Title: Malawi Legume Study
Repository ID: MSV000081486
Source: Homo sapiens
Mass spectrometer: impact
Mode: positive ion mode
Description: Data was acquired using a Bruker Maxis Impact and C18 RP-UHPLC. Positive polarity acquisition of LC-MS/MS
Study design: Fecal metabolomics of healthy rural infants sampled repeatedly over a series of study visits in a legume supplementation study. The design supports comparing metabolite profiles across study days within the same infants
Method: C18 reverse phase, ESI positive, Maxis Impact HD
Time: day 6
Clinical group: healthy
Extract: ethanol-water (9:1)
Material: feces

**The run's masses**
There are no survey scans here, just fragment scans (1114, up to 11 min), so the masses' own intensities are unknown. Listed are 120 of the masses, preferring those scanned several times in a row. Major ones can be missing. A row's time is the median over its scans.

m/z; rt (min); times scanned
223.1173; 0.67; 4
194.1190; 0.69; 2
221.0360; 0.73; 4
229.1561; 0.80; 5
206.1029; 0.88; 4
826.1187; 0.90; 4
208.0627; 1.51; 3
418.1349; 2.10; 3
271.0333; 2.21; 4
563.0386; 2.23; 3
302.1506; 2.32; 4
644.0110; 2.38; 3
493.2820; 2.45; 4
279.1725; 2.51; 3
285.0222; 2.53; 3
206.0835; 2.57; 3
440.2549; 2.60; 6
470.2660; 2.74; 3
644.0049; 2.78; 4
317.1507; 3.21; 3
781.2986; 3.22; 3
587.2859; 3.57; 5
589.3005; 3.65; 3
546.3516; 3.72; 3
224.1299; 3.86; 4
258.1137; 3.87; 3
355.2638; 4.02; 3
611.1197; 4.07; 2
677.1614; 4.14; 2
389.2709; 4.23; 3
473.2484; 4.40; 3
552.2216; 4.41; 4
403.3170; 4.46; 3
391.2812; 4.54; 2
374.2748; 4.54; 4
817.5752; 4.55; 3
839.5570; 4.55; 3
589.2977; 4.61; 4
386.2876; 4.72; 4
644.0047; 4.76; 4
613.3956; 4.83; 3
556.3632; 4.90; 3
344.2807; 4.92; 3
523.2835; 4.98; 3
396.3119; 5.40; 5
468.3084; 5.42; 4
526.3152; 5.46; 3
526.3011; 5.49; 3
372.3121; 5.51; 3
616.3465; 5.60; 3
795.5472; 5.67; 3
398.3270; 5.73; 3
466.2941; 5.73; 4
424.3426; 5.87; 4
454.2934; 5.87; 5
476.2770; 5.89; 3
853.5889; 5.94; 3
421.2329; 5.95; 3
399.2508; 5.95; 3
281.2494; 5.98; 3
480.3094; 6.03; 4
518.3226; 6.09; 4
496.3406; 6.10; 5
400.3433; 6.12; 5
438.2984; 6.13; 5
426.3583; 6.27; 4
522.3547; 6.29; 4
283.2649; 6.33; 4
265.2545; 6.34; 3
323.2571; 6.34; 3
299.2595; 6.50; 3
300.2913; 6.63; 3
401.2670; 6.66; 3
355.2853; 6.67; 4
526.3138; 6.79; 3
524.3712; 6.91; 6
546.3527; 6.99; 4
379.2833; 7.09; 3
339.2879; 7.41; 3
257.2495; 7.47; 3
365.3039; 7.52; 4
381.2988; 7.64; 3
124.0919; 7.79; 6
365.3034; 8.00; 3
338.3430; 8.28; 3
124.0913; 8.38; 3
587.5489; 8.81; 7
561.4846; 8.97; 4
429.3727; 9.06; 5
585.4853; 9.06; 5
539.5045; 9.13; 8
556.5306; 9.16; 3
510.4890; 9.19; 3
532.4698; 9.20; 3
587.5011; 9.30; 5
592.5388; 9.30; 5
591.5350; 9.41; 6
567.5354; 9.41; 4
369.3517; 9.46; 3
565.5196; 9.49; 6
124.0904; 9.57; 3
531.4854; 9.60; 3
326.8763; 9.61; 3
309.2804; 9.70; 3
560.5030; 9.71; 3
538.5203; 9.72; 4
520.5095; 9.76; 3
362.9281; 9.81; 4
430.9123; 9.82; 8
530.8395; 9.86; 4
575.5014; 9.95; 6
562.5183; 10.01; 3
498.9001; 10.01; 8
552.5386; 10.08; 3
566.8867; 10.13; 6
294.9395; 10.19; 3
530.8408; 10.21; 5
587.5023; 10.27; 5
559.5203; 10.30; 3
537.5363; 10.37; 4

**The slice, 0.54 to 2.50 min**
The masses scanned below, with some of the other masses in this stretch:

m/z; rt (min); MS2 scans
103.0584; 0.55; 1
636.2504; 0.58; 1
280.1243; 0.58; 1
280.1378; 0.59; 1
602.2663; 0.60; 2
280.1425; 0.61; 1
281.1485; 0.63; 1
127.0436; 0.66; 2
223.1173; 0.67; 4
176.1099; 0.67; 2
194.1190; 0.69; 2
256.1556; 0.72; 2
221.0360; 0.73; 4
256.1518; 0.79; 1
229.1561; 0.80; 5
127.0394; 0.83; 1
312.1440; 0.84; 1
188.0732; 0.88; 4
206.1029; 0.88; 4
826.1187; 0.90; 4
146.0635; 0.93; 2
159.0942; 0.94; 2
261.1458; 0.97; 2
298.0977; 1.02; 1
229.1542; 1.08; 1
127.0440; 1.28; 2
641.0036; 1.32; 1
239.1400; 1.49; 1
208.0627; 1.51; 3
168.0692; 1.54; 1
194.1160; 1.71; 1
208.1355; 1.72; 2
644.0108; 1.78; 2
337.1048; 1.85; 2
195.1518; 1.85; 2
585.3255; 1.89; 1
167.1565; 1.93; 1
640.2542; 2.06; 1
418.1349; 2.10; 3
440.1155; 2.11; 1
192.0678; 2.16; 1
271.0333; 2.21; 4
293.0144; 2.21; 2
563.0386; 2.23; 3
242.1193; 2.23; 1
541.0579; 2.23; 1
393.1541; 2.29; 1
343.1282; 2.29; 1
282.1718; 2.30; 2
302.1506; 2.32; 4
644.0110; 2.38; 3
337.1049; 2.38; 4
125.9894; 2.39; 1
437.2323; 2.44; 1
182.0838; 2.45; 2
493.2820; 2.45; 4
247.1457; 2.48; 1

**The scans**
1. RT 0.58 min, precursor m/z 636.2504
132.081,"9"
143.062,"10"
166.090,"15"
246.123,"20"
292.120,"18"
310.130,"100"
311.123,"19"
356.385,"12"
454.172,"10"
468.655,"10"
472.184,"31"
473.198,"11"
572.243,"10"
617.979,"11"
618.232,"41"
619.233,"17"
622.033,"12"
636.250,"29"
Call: Tentative composition C27H42NO16+.
Peak assignments: 636.250: C27H42NO16+ precursor; 472.184: C21H30NO11+; 454.172: C21H28NO10+; 310.130: C15H20NO6+; 292.120: C15H18NO5+; 132.081: C9H10N+

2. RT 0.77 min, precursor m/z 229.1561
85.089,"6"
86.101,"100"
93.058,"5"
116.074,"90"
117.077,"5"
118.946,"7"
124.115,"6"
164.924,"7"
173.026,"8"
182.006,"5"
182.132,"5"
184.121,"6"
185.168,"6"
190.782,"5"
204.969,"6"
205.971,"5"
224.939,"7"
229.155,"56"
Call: Tentative composition C11H21N2O3+. Some main peaks are unassigned, so the spectrum may be mixed.

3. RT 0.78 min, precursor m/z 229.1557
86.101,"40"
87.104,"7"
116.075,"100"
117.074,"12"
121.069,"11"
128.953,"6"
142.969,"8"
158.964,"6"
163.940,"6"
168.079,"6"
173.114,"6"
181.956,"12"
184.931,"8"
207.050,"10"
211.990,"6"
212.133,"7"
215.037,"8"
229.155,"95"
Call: Likely formula C11H20N2O3 ([M+H]+, ion C11H21N2O3+). Some main peaks are unassigned, so the spectrum may be mixed.

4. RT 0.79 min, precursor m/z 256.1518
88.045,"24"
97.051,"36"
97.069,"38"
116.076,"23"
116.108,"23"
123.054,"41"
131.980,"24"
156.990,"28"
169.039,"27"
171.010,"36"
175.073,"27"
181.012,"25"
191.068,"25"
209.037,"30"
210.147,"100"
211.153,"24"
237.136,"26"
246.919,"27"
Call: Precursor loses CH2O2 to 210.147. Low-mass fragments fit 116.108 C6H14NO+.

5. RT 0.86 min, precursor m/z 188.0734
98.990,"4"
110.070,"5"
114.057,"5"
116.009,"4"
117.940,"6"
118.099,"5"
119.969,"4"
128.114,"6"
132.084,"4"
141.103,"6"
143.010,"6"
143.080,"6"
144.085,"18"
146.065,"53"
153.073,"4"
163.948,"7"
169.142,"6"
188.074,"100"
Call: Tentative composition C8H14NO2S+. This scan alone may not settle the call.

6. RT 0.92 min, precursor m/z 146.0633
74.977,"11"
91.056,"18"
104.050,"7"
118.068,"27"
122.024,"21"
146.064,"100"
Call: Likely formula C6H11NOS ([M+H]+, ion C6H12NOS+).
Peak assignments: 146.064: C6H12NOS+ precursor; 118.068: C5H12NS+; 91.056: C4H11S+
Candidates, with the chance of each: 3-ethylsulfanylazetidine-1-carbaldehyde, CCSC1CN(C=O)C1 as [M+H]+: 0.14; Ethionine, CCSCCC(N)C(=O)O as [M+H-H2O]+: 0.06; other: 0.80

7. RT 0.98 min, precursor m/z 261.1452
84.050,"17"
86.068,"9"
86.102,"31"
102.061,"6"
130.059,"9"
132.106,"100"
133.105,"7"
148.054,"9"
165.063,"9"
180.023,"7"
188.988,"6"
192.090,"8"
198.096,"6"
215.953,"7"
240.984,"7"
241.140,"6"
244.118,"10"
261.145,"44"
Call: Tentative composition C11H21N2O5+. Some main peaks are unassigned, so the spectrum may be mixed.

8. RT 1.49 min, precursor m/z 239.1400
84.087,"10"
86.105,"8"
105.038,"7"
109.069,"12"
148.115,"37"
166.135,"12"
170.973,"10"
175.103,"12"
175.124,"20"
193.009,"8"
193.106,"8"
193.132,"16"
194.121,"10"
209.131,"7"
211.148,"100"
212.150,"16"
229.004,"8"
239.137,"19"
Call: Tentative composition C12H19N2O3+. This scan alone may not settle the call.

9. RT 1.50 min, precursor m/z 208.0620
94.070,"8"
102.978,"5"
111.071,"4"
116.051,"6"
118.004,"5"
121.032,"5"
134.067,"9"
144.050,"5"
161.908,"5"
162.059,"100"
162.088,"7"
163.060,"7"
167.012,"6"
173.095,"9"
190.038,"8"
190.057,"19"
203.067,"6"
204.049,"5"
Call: Composition C10H10NO4+; not identified further. This scan alone may not settle the call.

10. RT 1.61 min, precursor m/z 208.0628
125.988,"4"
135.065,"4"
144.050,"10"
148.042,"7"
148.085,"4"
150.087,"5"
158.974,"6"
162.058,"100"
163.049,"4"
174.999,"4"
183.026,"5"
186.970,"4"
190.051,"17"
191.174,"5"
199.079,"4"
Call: Likely formula C7H13NO4S ([M+H]+, ion C7H14NO4S+). Likely class: Carboxylic acids and derivatives. This scan alone may not settle the call.
Peak assignments: 162.058: C6H12NO2S+; 148.042: C5H10NO2S+; 135.065: C5H11O4+

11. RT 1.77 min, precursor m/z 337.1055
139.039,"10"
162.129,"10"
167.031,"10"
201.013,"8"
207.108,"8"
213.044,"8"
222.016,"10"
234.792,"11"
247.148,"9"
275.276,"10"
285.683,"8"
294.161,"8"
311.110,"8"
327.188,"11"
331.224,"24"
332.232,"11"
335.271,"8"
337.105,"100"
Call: Composition C18H18NaO5+; not identified further. Another ion of the same compound would help confirm this.

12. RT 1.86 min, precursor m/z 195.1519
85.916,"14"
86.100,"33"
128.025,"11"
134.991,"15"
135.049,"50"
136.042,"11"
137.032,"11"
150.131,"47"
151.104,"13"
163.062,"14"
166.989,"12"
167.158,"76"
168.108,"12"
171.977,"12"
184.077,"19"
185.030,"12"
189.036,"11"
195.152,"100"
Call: Precursor loses CO to 167.158, CH3NO to 150.131.

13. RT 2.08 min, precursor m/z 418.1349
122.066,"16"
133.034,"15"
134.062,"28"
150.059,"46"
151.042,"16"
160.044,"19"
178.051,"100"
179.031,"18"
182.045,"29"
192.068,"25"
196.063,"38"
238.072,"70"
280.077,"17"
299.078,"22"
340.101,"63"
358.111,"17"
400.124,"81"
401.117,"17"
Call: Likely formula C17H23NO11 ([M+H]+, ion C17H24NO11+).
Peak assignments: 400.124: C17H22NO10+; 358.111: C15H20NO9+; 299.078: C13H15O8+; 238.072: C11H12NO5+; 182.045: C8H8NO4+; 178.051: C9H8NO3+
Candidates for C17H23NO11 [M+H]+, with the chance of each: CC(=O)NC1C(C(=O)CC(=O)O)OC(COC(C)=O)C(OC(C)=O)C1OC(C)=O: 0.24; CC(=O)OCC1OC(OC(C)=O)C(N=C(C)C(=O)O)C(OC(C)=O)C1OC(C)=O: 0.04; CC(=O)OCC1OC(C=NOC(C)=O)C(OC(C)=O)C(OC(C)=O)C1OC(C)=O: 0.04; other: 0.68

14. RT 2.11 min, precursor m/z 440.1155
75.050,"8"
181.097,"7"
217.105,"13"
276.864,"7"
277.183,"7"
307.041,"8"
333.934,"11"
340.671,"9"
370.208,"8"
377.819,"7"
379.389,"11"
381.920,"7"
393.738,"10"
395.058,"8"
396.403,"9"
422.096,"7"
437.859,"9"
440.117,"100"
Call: Elutes with scan 13, and the two masses fit one molecule, C17H23NO11, as [M+H]+ there and [M+Na]+ here. So this ion is probably C17H23NNaO11+.

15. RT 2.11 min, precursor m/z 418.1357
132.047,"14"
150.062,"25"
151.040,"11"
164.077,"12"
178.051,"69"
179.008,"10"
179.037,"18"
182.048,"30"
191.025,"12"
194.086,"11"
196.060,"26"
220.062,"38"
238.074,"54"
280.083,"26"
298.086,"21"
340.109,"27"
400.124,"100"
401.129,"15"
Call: Tentative composition C17H24NO11+. This scan alone may not settle the call.
Peak assignments: 400.124: C17H22NO10+; 280.083: C13H14NO6+; 220.062: C11H10NO4+; 196.060: C9H10NO4+; 178.051: C9H8NO3+
Candidates for C17H23NO11 [M+H]+, with the chance of each: CC(=O)NC1C(C(=O)CC(=O)O)OC(COC(C)=O)C(OC(C)=O)C1OC(C)=O: 0.15; CC(=O)OCC1OC(OC(C)=O)C(N=C(C)C(=O)O)C(OC(C)=O)C1OC(C)=O: 0.03; CC(=O)OCC1OC(C=NOC(C)=O)C(OC(C)=O)C(OC(C)=O)C1OC(C)=O: 0.03; other: 0.79

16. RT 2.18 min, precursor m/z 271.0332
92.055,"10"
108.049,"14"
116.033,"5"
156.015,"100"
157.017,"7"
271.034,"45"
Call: Best structure, with high confidence: sulfamethizole, Cc1nnc(NS(=O)(=O)c2ccc(N)cc2)s1 (C9H10N4O2S2, [M+H]+).

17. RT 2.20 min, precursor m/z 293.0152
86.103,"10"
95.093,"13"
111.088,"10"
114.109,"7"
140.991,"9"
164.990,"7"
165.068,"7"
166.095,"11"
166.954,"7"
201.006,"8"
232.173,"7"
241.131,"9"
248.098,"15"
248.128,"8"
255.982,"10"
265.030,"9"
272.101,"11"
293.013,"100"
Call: Elutes with scan 16, and together they fit one molecule, C9H10N4O2S2, as [M+H]+ there and [M+Na]+ here. That would make the ion C9H10N4NaO2S2+.

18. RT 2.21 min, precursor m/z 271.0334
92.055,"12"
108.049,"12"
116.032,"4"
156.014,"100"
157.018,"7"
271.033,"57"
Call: Best structure, with high confidence: sulfamethizole, Cc1nnc(NS(=O)(=O)c2ccc(N)cc2)s1 (C9H10N4O2S2, [M+H]+).

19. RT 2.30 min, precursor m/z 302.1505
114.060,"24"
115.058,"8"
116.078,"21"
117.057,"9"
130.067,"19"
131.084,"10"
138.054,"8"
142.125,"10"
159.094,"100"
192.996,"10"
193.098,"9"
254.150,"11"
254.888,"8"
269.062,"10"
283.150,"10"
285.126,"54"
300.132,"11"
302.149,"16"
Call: Composition C16H20N3O3+; not identified further. Some main peaks are unassigned, so the spectrum may be mixed.

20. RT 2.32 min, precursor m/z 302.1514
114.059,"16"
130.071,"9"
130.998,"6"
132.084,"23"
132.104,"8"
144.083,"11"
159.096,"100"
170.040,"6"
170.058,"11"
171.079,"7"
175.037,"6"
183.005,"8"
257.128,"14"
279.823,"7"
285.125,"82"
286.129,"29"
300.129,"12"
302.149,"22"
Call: Tentative composition C16H20N3O3+. Some main peaks are unassigned, so the spectrum may be mixed.

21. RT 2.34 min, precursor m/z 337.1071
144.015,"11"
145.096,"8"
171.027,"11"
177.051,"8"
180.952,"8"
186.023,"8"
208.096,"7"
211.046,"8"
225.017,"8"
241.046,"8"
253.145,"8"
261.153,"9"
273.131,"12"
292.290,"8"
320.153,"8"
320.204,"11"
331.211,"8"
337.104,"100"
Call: Composition C18H18NaO5+; not identified further. Another ion of the same compound would help confirm this.

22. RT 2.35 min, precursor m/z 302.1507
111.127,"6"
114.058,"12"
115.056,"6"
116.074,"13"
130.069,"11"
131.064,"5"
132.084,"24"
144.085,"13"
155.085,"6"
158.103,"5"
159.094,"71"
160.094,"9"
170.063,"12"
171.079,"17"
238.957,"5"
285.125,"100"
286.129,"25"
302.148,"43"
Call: Composition C16H20N3O3+; not identified further. This scan alone may not settle the call.

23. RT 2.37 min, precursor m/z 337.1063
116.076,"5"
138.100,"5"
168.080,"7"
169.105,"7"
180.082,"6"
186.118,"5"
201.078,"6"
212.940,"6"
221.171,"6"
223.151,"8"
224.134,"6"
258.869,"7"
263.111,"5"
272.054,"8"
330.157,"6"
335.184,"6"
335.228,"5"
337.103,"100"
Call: Tentative composition C18H18NaO5+. Another ion of the same compound would help confirm this.

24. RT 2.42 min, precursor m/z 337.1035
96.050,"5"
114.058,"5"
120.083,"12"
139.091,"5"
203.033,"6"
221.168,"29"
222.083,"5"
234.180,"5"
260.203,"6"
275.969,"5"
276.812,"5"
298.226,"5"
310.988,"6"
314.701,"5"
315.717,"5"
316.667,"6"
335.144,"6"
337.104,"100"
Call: Tentative composition C18H18NaO5+. Another ion of the same compound would help confirm this.

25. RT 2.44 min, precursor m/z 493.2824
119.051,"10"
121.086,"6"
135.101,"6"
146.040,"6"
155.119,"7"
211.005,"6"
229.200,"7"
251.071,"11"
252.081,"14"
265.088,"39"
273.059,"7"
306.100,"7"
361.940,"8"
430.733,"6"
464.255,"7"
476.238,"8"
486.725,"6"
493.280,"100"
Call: [M+H]+ of C28H36N4O4; a weak lead is O=C1C2c3cc(ccc3OC2c2ccc(O)cc2)C2CC(O)=NCCCN1CCCCNCCCN2 or something close to it. This scan alone may not settle the call.
Peak assignments: 493.280: C28H37N4O4+ precursor; 464.255: C27H34N3O4+; 252.081: C19H10N+; 251.071: C16H11O3+; 155.119: C8H15N2O+; 135.101: C6H15O3+; 121.086: C5H13O3+
Candidates for C28H36N4O4 [M+H]+, with the chance of each: O=C1C2c3cc(ccc3OC2c2ccc(O)cc2)C2CC(O)=NCCCN1CCCCNCCCN2: 0.34; O=C1CC2NCCCNCCCCN(CCCN1)C(=O)C1c3c(cccc32)OC1c1ccc(O)cc1: 0.10; O=C1CC2NCCCNCCCCN(CCCN1)C(=O)C=Cc1ccc(O)c(c1)Oc1ccc2cc1: 0.05; other: 0.51

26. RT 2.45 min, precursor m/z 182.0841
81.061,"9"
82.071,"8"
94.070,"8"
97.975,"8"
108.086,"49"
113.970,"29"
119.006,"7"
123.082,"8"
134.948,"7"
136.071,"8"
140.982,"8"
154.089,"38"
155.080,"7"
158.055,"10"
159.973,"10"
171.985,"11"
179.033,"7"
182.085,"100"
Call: Precursor loses CO to 154.089. Low-mass fragments fit 123.082 C8H11O+.

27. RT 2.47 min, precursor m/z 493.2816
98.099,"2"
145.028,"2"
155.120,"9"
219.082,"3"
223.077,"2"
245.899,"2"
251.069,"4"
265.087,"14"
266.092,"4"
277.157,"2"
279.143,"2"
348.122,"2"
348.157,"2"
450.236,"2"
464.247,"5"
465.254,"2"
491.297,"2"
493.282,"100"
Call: [M+H]+ of C28H36N4O4; a weak lead is O=C1C2c3cc(ccc3OC2c2ccc(O)cc2)C2CC(O)=NCCCN1CCCCNCCCN2 or something close to it. This scan alone may not settle the call.
Peak assignments: 493.282: C28H37N4O4+ precursor; 450.236: C26H32N3O4+; 348.157: C22H22NO3+; 348.122: C21H18NO4+; 279.143: C13H19N4O3+; 265.087: C17H13O3+; 223.077: C15H11O2+; 219.082: C16H11O+; 145.028: C9H5O2+
Candidates for C28H36N4O4 [M+H]+, with the chance of each: O=C1C2c3cc(ccc3OC2c2ccc(O)cc2)C2CC(O)=NCCCN1CCCCNCCCN2: 0.38; O=C1CC2NCCCNCCCCN(CCCN1)C(=O)C1c3c(cccc32)OC1c1ccc(O)cc1: 0.11; O=C1CC2NCCCNCCCCN(CCCN1)C(=O)C=Cc1ccc(O)c(c1)Oc1ccc2cc1: 0.05; other: 0.46

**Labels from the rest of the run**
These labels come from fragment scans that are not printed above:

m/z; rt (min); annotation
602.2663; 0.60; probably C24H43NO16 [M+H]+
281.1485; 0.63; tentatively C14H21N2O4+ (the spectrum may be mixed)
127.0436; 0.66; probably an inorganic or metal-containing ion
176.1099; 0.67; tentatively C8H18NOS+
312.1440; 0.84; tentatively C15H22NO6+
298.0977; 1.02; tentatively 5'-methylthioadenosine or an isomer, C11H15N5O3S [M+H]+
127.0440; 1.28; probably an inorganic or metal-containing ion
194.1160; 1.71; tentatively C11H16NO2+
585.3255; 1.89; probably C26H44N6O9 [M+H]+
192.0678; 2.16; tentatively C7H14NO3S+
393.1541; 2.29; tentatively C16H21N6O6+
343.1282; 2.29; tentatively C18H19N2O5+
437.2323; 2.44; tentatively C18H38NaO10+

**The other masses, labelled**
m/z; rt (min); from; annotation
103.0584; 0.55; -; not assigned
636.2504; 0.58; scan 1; tentatively C27H42NO16+
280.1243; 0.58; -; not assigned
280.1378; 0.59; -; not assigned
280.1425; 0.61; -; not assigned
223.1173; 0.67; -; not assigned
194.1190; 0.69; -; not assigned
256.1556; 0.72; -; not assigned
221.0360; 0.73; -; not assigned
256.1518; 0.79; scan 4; not assigned
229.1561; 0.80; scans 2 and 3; probably C11H20N2O3 [M+H]+ (the spectrum may be mixed)
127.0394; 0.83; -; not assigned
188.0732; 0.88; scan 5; tentatively C8H14NO2S+
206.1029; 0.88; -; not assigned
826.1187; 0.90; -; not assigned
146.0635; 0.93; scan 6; probably C6H11NOS [M+H]+
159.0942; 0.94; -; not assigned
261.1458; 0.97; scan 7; tentatively C11H21N2O5+ (the spectrum may be mixed)
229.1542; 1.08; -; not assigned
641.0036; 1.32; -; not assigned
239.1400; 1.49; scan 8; tentatively C12H19N2O3+
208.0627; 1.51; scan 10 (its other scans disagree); probably C7H13NO4S [M+H]+
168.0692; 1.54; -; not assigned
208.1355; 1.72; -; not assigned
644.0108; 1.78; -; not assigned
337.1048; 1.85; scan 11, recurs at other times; probably C18H18NaO5+ (perhaps background, or a peak's tail)
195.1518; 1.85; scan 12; not assigned
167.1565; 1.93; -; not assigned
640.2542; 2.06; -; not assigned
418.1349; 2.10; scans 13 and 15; probably C17H23NO11 [M+H]+
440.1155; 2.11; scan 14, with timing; probably [M+Na]+ of the molecule that gives 418.1349 (C17H23NO11)
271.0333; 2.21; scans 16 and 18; likely sulfamethizole, C9H10N4O2S2 [M+H]+, often an added standard
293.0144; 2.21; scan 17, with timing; probably [M+Na]+ of the molecule that gives 271.0333 (likely sulfamethizole), often an added standard
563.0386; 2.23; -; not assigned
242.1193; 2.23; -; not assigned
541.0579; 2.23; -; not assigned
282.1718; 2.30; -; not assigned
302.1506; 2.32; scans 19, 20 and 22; probably C16H20N3O3+ (the spectrum may be mixed)
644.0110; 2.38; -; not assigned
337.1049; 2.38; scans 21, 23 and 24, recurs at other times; probably C18H18NaO5+ (perhaps background, or a peak's tail)
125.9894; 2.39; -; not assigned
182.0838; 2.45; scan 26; not assigned
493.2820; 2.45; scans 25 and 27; tentatively O=C1C2c3cc(ccc3OC2c2ccc(O)cc2)C2CC(O)=NCCCN1CCCCNCCCN2 or an isomer, C28H36N4O4 [M+H]+
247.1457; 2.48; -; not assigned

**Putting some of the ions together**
- At 2.10 min, 2 masses probably come from one molecule, C17H23NO11: 418.1349 [M+H]+ and 440.1155 [M+Na]+.
- At 2.21 min, 2 masses probably come from one molecule, likely sulfamethizole (C9H10N4O2S2), often an added standard: 271.0333 [M+H]+ and 293.0144 [M+Na]+.